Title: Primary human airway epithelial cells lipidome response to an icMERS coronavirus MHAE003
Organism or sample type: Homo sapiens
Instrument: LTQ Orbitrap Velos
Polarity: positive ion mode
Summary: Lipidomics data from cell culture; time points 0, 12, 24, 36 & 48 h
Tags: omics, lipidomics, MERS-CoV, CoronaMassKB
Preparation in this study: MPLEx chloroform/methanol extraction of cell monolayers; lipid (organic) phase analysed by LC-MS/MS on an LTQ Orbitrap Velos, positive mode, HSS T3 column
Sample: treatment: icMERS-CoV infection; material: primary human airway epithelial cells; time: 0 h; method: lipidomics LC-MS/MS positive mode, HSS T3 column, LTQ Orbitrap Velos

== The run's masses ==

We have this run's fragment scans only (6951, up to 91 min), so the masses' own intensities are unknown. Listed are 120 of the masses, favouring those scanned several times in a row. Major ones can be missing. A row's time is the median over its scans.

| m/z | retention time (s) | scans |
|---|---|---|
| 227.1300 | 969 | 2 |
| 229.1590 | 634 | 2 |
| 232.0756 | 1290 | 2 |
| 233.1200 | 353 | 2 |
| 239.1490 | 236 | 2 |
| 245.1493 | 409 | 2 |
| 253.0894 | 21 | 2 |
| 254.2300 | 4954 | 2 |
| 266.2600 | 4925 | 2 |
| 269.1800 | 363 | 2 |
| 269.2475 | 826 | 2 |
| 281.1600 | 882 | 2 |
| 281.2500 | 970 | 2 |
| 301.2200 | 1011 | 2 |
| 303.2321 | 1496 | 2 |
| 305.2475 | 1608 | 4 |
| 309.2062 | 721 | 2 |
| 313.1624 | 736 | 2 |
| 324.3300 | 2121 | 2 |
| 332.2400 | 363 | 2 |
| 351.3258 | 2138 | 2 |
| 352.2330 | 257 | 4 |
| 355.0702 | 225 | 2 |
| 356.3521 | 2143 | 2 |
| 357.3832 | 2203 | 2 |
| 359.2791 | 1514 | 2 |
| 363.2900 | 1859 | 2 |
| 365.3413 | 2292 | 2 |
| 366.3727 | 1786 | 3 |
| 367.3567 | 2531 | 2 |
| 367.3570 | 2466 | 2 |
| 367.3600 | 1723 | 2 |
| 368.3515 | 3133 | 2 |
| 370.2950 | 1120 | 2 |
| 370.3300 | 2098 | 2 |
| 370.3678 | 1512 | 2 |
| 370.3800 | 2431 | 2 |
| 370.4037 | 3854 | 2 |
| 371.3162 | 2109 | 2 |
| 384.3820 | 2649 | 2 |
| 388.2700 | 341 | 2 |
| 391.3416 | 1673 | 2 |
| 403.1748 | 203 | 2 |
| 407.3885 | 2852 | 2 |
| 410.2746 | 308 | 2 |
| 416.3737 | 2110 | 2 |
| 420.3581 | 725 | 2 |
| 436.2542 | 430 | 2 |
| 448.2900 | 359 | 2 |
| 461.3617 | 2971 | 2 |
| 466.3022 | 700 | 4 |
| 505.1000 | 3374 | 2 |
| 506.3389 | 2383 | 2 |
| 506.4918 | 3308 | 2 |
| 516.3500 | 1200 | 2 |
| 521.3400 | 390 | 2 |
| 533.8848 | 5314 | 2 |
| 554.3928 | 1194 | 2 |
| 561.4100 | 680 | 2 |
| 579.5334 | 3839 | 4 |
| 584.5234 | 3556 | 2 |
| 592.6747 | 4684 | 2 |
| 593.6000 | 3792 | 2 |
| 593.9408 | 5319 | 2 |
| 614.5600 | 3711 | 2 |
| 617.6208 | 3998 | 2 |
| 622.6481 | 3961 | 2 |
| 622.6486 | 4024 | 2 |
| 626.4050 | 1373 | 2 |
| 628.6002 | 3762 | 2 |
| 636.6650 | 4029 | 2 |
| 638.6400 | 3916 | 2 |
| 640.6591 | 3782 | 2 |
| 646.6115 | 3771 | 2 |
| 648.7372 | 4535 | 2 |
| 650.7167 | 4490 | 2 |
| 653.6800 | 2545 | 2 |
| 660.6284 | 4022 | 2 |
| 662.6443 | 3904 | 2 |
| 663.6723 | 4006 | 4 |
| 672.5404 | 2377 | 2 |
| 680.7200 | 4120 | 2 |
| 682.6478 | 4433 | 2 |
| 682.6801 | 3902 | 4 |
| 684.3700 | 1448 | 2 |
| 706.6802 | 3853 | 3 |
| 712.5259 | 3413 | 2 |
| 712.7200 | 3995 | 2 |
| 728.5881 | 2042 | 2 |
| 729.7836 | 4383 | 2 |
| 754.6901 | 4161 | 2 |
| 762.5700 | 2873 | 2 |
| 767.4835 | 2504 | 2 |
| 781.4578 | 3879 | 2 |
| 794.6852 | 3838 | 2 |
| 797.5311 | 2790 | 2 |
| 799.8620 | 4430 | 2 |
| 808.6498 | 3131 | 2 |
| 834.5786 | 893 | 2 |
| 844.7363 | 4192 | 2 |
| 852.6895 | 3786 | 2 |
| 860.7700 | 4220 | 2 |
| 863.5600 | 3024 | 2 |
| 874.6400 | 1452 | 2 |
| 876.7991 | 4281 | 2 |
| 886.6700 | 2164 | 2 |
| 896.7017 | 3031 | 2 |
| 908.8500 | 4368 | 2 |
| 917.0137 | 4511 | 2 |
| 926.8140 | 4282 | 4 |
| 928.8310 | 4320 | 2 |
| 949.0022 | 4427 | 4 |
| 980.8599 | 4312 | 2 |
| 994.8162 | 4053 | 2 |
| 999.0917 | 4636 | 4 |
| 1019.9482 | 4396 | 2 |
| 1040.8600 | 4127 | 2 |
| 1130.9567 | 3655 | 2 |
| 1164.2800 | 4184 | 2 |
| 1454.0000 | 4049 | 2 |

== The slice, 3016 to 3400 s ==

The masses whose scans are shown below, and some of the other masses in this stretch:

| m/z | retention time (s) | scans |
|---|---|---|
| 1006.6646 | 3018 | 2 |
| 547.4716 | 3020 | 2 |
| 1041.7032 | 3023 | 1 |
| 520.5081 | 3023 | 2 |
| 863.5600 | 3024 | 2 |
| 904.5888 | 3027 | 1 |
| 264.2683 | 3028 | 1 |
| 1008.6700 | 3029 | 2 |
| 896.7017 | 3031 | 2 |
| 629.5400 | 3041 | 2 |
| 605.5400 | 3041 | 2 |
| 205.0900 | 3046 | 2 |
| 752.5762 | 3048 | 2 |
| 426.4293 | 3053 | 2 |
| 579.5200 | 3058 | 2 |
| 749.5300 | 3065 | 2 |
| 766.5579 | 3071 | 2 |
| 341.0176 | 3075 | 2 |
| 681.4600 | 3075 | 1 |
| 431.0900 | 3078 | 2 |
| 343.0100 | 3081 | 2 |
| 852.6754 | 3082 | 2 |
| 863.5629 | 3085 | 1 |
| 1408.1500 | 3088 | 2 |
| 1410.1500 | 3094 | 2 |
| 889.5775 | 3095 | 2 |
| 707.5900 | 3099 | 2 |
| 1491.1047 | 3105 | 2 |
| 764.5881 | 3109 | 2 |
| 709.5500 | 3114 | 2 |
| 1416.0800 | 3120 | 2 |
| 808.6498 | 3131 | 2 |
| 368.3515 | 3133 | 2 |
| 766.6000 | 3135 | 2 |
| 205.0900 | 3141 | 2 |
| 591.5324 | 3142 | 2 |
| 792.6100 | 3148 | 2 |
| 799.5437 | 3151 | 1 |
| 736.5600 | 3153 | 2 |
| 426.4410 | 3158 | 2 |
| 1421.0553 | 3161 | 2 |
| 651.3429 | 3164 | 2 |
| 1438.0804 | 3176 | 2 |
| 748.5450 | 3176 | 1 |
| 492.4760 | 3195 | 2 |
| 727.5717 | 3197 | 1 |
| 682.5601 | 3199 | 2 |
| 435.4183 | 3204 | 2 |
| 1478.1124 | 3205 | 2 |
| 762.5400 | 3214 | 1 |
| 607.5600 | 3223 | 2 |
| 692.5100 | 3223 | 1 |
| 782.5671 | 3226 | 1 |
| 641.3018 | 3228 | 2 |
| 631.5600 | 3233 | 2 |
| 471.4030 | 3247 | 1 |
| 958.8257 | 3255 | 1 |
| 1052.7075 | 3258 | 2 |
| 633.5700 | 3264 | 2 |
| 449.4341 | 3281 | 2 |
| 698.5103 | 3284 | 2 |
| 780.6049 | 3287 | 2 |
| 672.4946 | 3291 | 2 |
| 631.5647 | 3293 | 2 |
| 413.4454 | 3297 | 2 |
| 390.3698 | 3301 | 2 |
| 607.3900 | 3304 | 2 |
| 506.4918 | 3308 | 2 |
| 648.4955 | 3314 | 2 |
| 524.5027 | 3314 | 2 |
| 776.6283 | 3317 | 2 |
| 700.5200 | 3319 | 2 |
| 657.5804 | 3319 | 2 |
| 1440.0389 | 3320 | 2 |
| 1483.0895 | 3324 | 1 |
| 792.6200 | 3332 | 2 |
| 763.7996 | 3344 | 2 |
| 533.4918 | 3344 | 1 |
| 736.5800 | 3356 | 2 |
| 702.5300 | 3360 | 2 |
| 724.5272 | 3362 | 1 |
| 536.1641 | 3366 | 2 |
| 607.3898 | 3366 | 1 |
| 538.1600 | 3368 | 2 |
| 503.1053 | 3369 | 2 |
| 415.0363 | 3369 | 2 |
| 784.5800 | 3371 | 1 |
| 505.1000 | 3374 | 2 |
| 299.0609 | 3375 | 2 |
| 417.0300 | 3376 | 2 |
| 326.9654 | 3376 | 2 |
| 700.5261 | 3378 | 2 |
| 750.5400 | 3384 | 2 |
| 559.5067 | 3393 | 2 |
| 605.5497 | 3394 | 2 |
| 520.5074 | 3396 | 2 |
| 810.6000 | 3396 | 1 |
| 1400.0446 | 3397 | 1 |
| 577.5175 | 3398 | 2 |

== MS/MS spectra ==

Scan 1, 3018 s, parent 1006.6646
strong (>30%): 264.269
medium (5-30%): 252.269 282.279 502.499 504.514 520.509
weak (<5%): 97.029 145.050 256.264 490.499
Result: C52H96NO17+; most likely C52H97NO18 as [M+H-H2O]+. No structure assigned. Likely class: Sphingolipids.
Peak assignments:
  m/z 252.269 C17H34N+
  m/z 264.269 C18H34N+
  m/z 282.279 C18H36NO+
  m/z 502.499 C34H64NO+
  m/z 504.514 C34H66NO+
Ranked candidates for C52H97NO18 [M+H-H2O]+:
  0.24 CCCCCCCCCCCCCC=CC(O)C(COC1OC(CO)C(OC2OC(CO)C(OC3OC(CO)C(O)C(O)C3O)C(O)C2O)C(O)C1O)NC(=O)CCCCCCCCCCCCCCC
  0.06 iGb3Cer d18:1/16:0, CCCCCCCCCCCCCC=CC(O)C(COC1OC(CO)C(OC2OC(CO)C(O)C(OC3OC(CO)C(O)C(O)C3O)C2O)C(O)C1O)NC(=O)CCCCCCCCCCCCCCC
  0.04 CCCCCCCCCCCCCC=CC(O)C(COC1OC(COC2OC(COC3OC(CO)C(O)C(O)C3O)C(O)C(O)C2O)C(O)C(O)C1O)NC(=O)CCCCCCCCCCCCCCC
  0.66 other

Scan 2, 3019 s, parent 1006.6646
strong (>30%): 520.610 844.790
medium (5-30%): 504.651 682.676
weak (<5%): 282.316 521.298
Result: Composition C52H96NO17+; not identified further. This scan alone may not settle the call. Much of the strong signal is not assigned to this ion.

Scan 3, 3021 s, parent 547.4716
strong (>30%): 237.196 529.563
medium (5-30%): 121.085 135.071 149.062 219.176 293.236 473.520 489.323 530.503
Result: Tentative composition C35H63O4+. Much of the strong signal is not assigned to this ion.

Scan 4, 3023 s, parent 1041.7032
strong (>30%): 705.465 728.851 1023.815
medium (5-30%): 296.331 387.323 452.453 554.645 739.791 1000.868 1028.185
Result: Tentative composition C52H101N2O18+. Another ion of the same compound would help confirm this. Much of the strong signal is not assigned to this ion.

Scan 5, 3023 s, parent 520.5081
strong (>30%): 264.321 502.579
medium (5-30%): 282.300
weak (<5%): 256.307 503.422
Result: Composition C34H66NO2+; not identified further. This scan alone may not settle the call. Much of the strong signal is not assigned to this ion.

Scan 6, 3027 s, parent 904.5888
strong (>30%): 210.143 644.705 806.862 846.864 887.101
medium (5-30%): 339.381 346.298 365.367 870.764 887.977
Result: Tentative composition C47H87NO13P+. Another ion of the same compound would help confirm this. Much of the strong signal is not assigned to this ion.

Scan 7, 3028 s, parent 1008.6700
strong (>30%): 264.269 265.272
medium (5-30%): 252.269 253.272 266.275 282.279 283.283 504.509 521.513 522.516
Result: Tentative composition C52H96NO17+. The selected precursor is its M+2 isotope peak.

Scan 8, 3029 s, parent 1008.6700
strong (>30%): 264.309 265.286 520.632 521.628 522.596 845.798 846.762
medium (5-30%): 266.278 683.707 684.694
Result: Tentative composition C52H96NO17+. The selected precursor is its M+2 isotope peak.

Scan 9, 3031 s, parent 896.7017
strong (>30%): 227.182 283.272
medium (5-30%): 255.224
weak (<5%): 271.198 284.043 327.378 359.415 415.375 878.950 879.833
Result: Tentative composition C48H98NO13+. This scan alone may not settle the call. Much of the strong signal is not assigned to this ion.

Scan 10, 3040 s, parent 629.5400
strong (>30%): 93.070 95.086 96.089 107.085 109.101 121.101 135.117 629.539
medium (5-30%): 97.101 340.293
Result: By mass alone: 135.117 C10H15+, 121.101 C9H13+, 109.101 C8H13+, 107.085 C8H11+, 97.101 C7H13+, 95.086 C7H11+, 93.070 C7H9+. No formula scored well. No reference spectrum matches.

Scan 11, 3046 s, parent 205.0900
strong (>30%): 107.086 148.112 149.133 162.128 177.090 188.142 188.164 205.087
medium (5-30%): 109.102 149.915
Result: By mass alone: 109.102 C8H13+. No formula scored well. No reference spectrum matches.

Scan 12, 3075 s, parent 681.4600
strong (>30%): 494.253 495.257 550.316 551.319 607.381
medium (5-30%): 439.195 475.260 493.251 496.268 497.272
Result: Tentative formulas, best first: C38H65O10+, score 0.08. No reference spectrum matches.

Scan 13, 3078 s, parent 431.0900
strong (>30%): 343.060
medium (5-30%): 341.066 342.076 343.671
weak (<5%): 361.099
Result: Tentative formulas, best first: C20H19N2O7S+, score 0.10. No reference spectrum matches.

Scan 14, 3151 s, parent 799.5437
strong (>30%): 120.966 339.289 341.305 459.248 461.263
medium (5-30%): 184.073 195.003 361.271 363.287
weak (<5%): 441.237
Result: Tentative composition C42H81NaO10P+.
Peak assignments:
  m/z 195.003 C3H9NaO6P+
  m/z 339.289 C21H39O3+
  m/z 341.305 C21H41O3+
  m/z 361.271 C21H38NaO3+

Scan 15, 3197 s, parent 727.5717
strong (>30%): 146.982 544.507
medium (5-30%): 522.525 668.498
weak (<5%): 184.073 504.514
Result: C39H81N2NaO6P+; most likely C39H81N2O6P as [M+Na]+. No structure assigned. Likely class: Sphingolipids.
Peak assignments:
  m/z 146.982 C2H5NaO4P+
  m/z 522.525 C34H68NO2+
  m/z 668.498 C36H72NNaO6P+ (C3H9N lost)

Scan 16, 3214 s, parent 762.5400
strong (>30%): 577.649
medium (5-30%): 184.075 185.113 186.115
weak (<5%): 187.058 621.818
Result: Tentative composition C44H77NO7P+. This scan alone may not settle the call. Much of the strong signal is not assigned to this ion.

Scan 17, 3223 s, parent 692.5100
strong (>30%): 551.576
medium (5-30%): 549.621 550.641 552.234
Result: Likely inorganic or metal-containing ion.

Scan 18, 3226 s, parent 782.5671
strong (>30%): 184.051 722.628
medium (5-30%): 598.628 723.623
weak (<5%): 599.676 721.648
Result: Probably PC 36:4, C44H80NO8P, as [M+H]+. This scan alone may not settle the call.
Peak assignments:
  m/z 598.628 C42H80N+

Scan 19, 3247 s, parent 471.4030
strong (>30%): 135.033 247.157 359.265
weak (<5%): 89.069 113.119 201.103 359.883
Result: Composition C28H55O5+; not identified further. This scan alone may not settle the call. Much of the strong signal is not assigned to this ion.

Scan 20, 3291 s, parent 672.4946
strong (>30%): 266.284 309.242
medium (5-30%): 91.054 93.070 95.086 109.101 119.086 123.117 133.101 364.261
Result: Composition C37H71NO7P+; not identified further. Likely class: Glycerophospholipids.
Peak assignments:
  m/z 91.054 C7H7+
  m/z 93.070 C7H9+
  m/z 95.086 C7H11+
  m/z 109.101 C8H13+
  m/z 119.086 C9H11+
  m/z 123.117 C9H15+
  m/z 133.101 C10H13+
  m/z 266.284 C18H36N+
  m/z 309.242 C19H33O3+

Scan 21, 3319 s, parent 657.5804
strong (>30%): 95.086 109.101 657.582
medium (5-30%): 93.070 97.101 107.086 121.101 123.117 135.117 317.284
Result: C43H77O4+; most likely C43H78O5 as [M+H-H2O]+. No structure assigned.
Peak assignments:
  m/z 93.070 C7H9+
  m/z 95.086 C7H11+
  m/z 97.101 C7H13+
  m/z 107.086 C8H11+
  m/z 109.101 C8H13+
  m/z 121.101 C9H13+
  m/z 123.117 C9H15+
  m/z 135.117 C10H15+
  m/z 317.284 C22H37O+
  m/z 657.582 precursor

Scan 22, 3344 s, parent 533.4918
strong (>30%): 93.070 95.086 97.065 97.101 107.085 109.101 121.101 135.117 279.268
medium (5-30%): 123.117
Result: Composition C35H65O3+; not identified further.
Peak assignments:
  m/z 93.070 C7H9+
  m/z 95.086 C7H11+
  m/z 97.065 C6H9O+
  m/z 97.101 C7H13+
  m/z 107.085 C8H11+
  m/z 109.101 C8H13+
  m/z 121.101 C9H13+
  m/z 123.117 C9H15+
  m/z 135.117 C10H15+
  m/z 279.268 C19H35O+

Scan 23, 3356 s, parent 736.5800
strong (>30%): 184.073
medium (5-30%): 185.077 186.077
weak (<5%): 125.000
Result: A weak lead: PC O-32:0;O, C40H82NO8P, [M+H]+.
Peak assignments:
  m/z 184.073 C5H15NO4P+

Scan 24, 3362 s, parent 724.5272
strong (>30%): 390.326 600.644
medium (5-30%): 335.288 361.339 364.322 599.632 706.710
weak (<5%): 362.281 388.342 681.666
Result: A weak lead: PE 36:3, C41H76NO8P, [M+H-H2O]+.
Peak assignments:
  m/z 362.281 C19H41NO3P+
  m/z 364.322 C23H42NO2+

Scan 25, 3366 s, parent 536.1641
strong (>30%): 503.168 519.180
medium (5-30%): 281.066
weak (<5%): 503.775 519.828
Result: Likely siloxane background ion. This scan alone may not settle the call.

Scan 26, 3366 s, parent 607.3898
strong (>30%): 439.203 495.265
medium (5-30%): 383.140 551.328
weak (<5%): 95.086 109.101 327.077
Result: C38H56O4P+; most likely C38H55O4P as [M+H]+. No structure assigned. Likely class: Organic phosphoric acids and derivatives.
Peak assignments:
  m/z 383.140 C22H24O4P+
  m/z 439.203 C26H32O4P+
  m/z 495.265 C30H40O4P+
  m/z 551.328 C34H48O4P+ (C4H8 lost)
Ranked candidates for C38H55O4P [M+H]+:
  0.16 CC(C)(C)c1ccc(OP(=O)(Oc2ccc(C(C)(C)C)cc2C(C)(C)C)Oc2ccc(C(C)(C)C)cc2C(C)(C)C)cc1 (in silico)
  0.04 (2-tert-butylphenyl) bis(2,4-ditert-butylphenyl) phosphate, CC(C)(C)c1ccc(OP(=O)(Oc2ccccc2C(C)(C)C)Oc2ccc(C(C)(C)C)cc2C(C)(C)C)c(C(C)(C)C)c1
  0.80 other

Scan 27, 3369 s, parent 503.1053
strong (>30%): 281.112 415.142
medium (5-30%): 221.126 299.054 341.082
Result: Likely siloxane background ion. This scan alone may not settle the call.

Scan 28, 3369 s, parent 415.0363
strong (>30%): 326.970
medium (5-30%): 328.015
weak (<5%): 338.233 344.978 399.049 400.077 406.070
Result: Likely inorganic or metal-containing ion. This scan alone may not settle the call.

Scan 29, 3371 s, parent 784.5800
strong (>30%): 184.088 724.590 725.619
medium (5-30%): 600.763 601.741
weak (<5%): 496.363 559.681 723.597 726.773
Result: Tentative composition C44H83NO8P+. This scan alone may not settle the call.

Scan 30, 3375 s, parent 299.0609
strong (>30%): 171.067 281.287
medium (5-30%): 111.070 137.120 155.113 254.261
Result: Tentative composition C12H16N2O3PS+. Much of the strong signal is not assigned to this ion.

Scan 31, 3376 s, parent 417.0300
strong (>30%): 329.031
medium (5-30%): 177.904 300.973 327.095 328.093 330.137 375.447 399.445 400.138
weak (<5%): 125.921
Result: Likely inorganic or metal-containing ion. This scan alone may not settle the call.

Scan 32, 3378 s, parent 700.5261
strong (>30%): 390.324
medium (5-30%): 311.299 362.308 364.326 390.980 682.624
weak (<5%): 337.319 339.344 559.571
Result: C39H75NO7P+; most likely C39H74NO7P as [M+H]+. No structure assigned. Likely class: Glycerophospholipids. This scan alone may not settle the call.
Peak assignments:
  m/z 362.308 C23H40NO2+

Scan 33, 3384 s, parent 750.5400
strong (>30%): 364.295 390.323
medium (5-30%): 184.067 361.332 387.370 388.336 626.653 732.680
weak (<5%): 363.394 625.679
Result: Tentative composition C43H77NO7P+.

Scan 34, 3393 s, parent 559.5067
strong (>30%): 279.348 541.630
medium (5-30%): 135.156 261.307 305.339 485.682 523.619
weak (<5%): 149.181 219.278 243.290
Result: Tentative composition C37H67O3+. Another ion of the same compound would help confirm this. Much of the strong signal is not assigned to this ion.

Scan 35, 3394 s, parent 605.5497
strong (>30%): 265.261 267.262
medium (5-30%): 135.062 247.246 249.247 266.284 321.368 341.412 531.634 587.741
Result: Composition C39H73O4+; not identified further. This scan alone may not settle the call.

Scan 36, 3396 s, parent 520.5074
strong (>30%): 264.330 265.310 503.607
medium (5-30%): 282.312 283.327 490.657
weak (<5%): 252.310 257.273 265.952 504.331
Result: Composition C34H66NO2+; not identified further. This scan alone may not settle the call. Much of the strong signal is not assigned to this ion.

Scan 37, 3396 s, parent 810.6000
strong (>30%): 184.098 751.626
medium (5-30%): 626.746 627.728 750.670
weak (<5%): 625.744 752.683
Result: Tentative composition C46H85NO8P+. This scan alone may not settle the call.

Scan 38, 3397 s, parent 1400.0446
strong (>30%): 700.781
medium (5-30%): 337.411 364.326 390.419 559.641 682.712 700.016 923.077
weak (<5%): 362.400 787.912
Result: Tentative composition C78H149N2O14P2+. Another ion of the same compound would help confirm this. Much of the strong signal is not assigned to this ion.

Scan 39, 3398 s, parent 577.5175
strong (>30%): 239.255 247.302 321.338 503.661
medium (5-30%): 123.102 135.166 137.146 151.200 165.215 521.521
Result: Composition C37H69O4+; not identified further. This scan alone may not settle the call.

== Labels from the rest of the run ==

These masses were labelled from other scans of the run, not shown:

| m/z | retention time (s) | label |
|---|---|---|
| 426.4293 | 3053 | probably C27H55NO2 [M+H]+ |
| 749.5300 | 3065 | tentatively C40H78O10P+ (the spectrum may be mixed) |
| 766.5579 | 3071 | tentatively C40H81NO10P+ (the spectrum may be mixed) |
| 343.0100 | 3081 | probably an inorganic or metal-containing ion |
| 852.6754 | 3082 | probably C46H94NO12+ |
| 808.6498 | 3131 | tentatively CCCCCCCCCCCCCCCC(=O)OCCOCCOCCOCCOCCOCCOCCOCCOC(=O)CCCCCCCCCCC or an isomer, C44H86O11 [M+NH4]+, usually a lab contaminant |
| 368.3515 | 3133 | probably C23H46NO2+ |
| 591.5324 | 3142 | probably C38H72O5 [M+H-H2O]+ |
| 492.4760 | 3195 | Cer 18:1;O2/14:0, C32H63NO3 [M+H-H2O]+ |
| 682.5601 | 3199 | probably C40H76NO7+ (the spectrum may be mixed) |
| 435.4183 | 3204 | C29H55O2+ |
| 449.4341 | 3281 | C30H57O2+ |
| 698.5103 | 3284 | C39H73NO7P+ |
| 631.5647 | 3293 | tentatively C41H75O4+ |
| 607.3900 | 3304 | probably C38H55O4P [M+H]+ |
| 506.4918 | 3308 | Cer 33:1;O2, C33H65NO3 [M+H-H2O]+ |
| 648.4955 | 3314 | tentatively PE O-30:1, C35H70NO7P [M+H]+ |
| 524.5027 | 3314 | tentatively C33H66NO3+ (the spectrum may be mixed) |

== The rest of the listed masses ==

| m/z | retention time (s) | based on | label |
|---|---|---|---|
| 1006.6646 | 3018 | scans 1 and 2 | probably C52H97NO18 [M+H-H2O]+ |
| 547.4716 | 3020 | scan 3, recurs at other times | tentatively C35H63O4+ (the spectrum may be mixed) (perhaps background, or a peak's tail) |
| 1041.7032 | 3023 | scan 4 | tentatively C52H101N2O18+ (the spectrum may be mixed) |
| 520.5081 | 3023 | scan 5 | probably C34H66NO2+ (the spectrum may be mixed) |
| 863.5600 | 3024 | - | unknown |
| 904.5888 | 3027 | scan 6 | tentatively C47H87NO13P+ (the spectrum may be mixed) |
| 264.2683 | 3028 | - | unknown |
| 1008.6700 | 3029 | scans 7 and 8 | perhaps an isotope peak of C52H96NO17+ |
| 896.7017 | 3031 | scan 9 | tentatively C48H98NO13+ (the spectrum may be mixed) |
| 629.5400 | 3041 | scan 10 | unknown |
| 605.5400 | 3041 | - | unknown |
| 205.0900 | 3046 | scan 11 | unknown |
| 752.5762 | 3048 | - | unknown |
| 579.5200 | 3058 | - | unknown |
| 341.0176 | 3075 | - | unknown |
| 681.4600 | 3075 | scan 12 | unknown |
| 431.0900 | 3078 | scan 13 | unknown |
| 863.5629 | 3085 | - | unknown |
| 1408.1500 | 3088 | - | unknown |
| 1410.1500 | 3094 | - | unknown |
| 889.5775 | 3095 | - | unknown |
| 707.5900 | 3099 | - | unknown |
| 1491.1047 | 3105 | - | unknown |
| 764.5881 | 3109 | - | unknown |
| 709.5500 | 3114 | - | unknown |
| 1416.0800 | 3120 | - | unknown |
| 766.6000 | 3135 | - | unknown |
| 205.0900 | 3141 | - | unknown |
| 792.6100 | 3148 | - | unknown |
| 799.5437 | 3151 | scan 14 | tentatively C42H81NaO10P+ |
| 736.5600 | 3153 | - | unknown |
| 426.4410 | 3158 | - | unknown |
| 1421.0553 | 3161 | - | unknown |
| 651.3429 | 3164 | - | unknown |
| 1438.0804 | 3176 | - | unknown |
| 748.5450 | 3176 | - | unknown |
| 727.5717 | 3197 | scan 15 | probably C39H81N2O6P [M+Na]+ |
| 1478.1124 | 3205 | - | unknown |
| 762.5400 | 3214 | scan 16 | tentatively C44H77NO7P+ (the spectrum may be mixed) |
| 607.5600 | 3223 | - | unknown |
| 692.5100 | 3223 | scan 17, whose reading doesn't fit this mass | unknown |
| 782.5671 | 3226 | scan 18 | likely PC 36:4, C44H80NO8P [M+H]+ |
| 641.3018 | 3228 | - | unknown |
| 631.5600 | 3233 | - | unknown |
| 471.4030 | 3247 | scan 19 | probably C28H55O5+ (the spectrum may be mixed) |
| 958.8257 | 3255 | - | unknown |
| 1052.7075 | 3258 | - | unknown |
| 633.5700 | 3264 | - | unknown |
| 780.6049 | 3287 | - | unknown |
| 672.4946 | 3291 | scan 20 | C37H71NO7P+ |
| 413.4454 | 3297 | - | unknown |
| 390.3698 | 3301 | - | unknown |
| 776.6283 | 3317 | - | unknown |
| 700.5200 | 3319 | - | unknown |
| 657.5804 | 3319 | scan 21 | probably C43H78O5 [M+H-H2O]+ |
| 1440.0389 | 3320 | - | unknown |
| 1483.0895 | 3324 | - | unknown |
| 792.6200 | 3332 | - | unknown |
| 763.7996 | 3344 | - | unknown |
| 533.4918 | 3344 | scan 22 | C35H65O3+ |
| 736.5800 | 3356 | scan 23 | tentatively PC O-32:0;O, C40H82NO8P [M+H]+ |
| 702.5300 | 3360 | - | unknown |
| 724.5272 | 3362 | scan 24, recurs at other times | tentatively PE 36:3, C41H76NO8P [M+H-H2O]+ (perhaps background, or a peak's tail) |
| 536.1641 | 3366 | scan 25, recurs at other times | probably a siloxane background ion (perhaps background, or a peak's tail) |
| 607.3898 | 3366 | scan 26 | probably C38H55O4P [M+H]+ |
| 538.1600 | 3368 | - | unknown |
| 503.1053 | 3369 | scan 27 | probably a siloxane background ion |
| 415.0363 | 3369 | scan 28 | probably an inorganic or metal-containing ion |
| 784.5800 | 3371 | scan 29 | tentatively C44H83NO8P+ |
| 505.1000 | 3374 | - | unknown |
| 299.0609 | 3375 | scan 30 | tentatively C12H16N2O3PS+ (the spectrum may be mixed) |
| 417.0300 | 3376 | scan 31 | probably an inorganic or metal-containing ion |
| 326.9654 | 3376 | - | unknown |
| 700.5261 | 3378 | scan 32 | probably C39H74NO7P [M+H]+ |
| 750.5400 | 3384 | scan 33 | tentatively C43H77NO7P+ |
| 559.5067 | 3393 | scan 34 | tentatively C37H67O3+ (the spectrum may be mixed) |
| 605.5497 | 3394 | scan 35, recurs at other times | probably C39H73O4+ (perhaps background, or a peak's tail) |
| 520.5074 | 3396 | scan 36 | probably C34H66NO2+ (the spectrum may be mixed) |
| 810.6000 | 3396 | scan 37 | tentatively C46H85NO8P+ |
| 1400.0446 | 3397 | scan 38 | tentatively C78H149N2O14P2+ (the spectrum may be mixed) |
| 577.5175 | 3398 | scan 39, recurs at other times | probably C37H69O4+ (perhaps background, or a peak's tail) |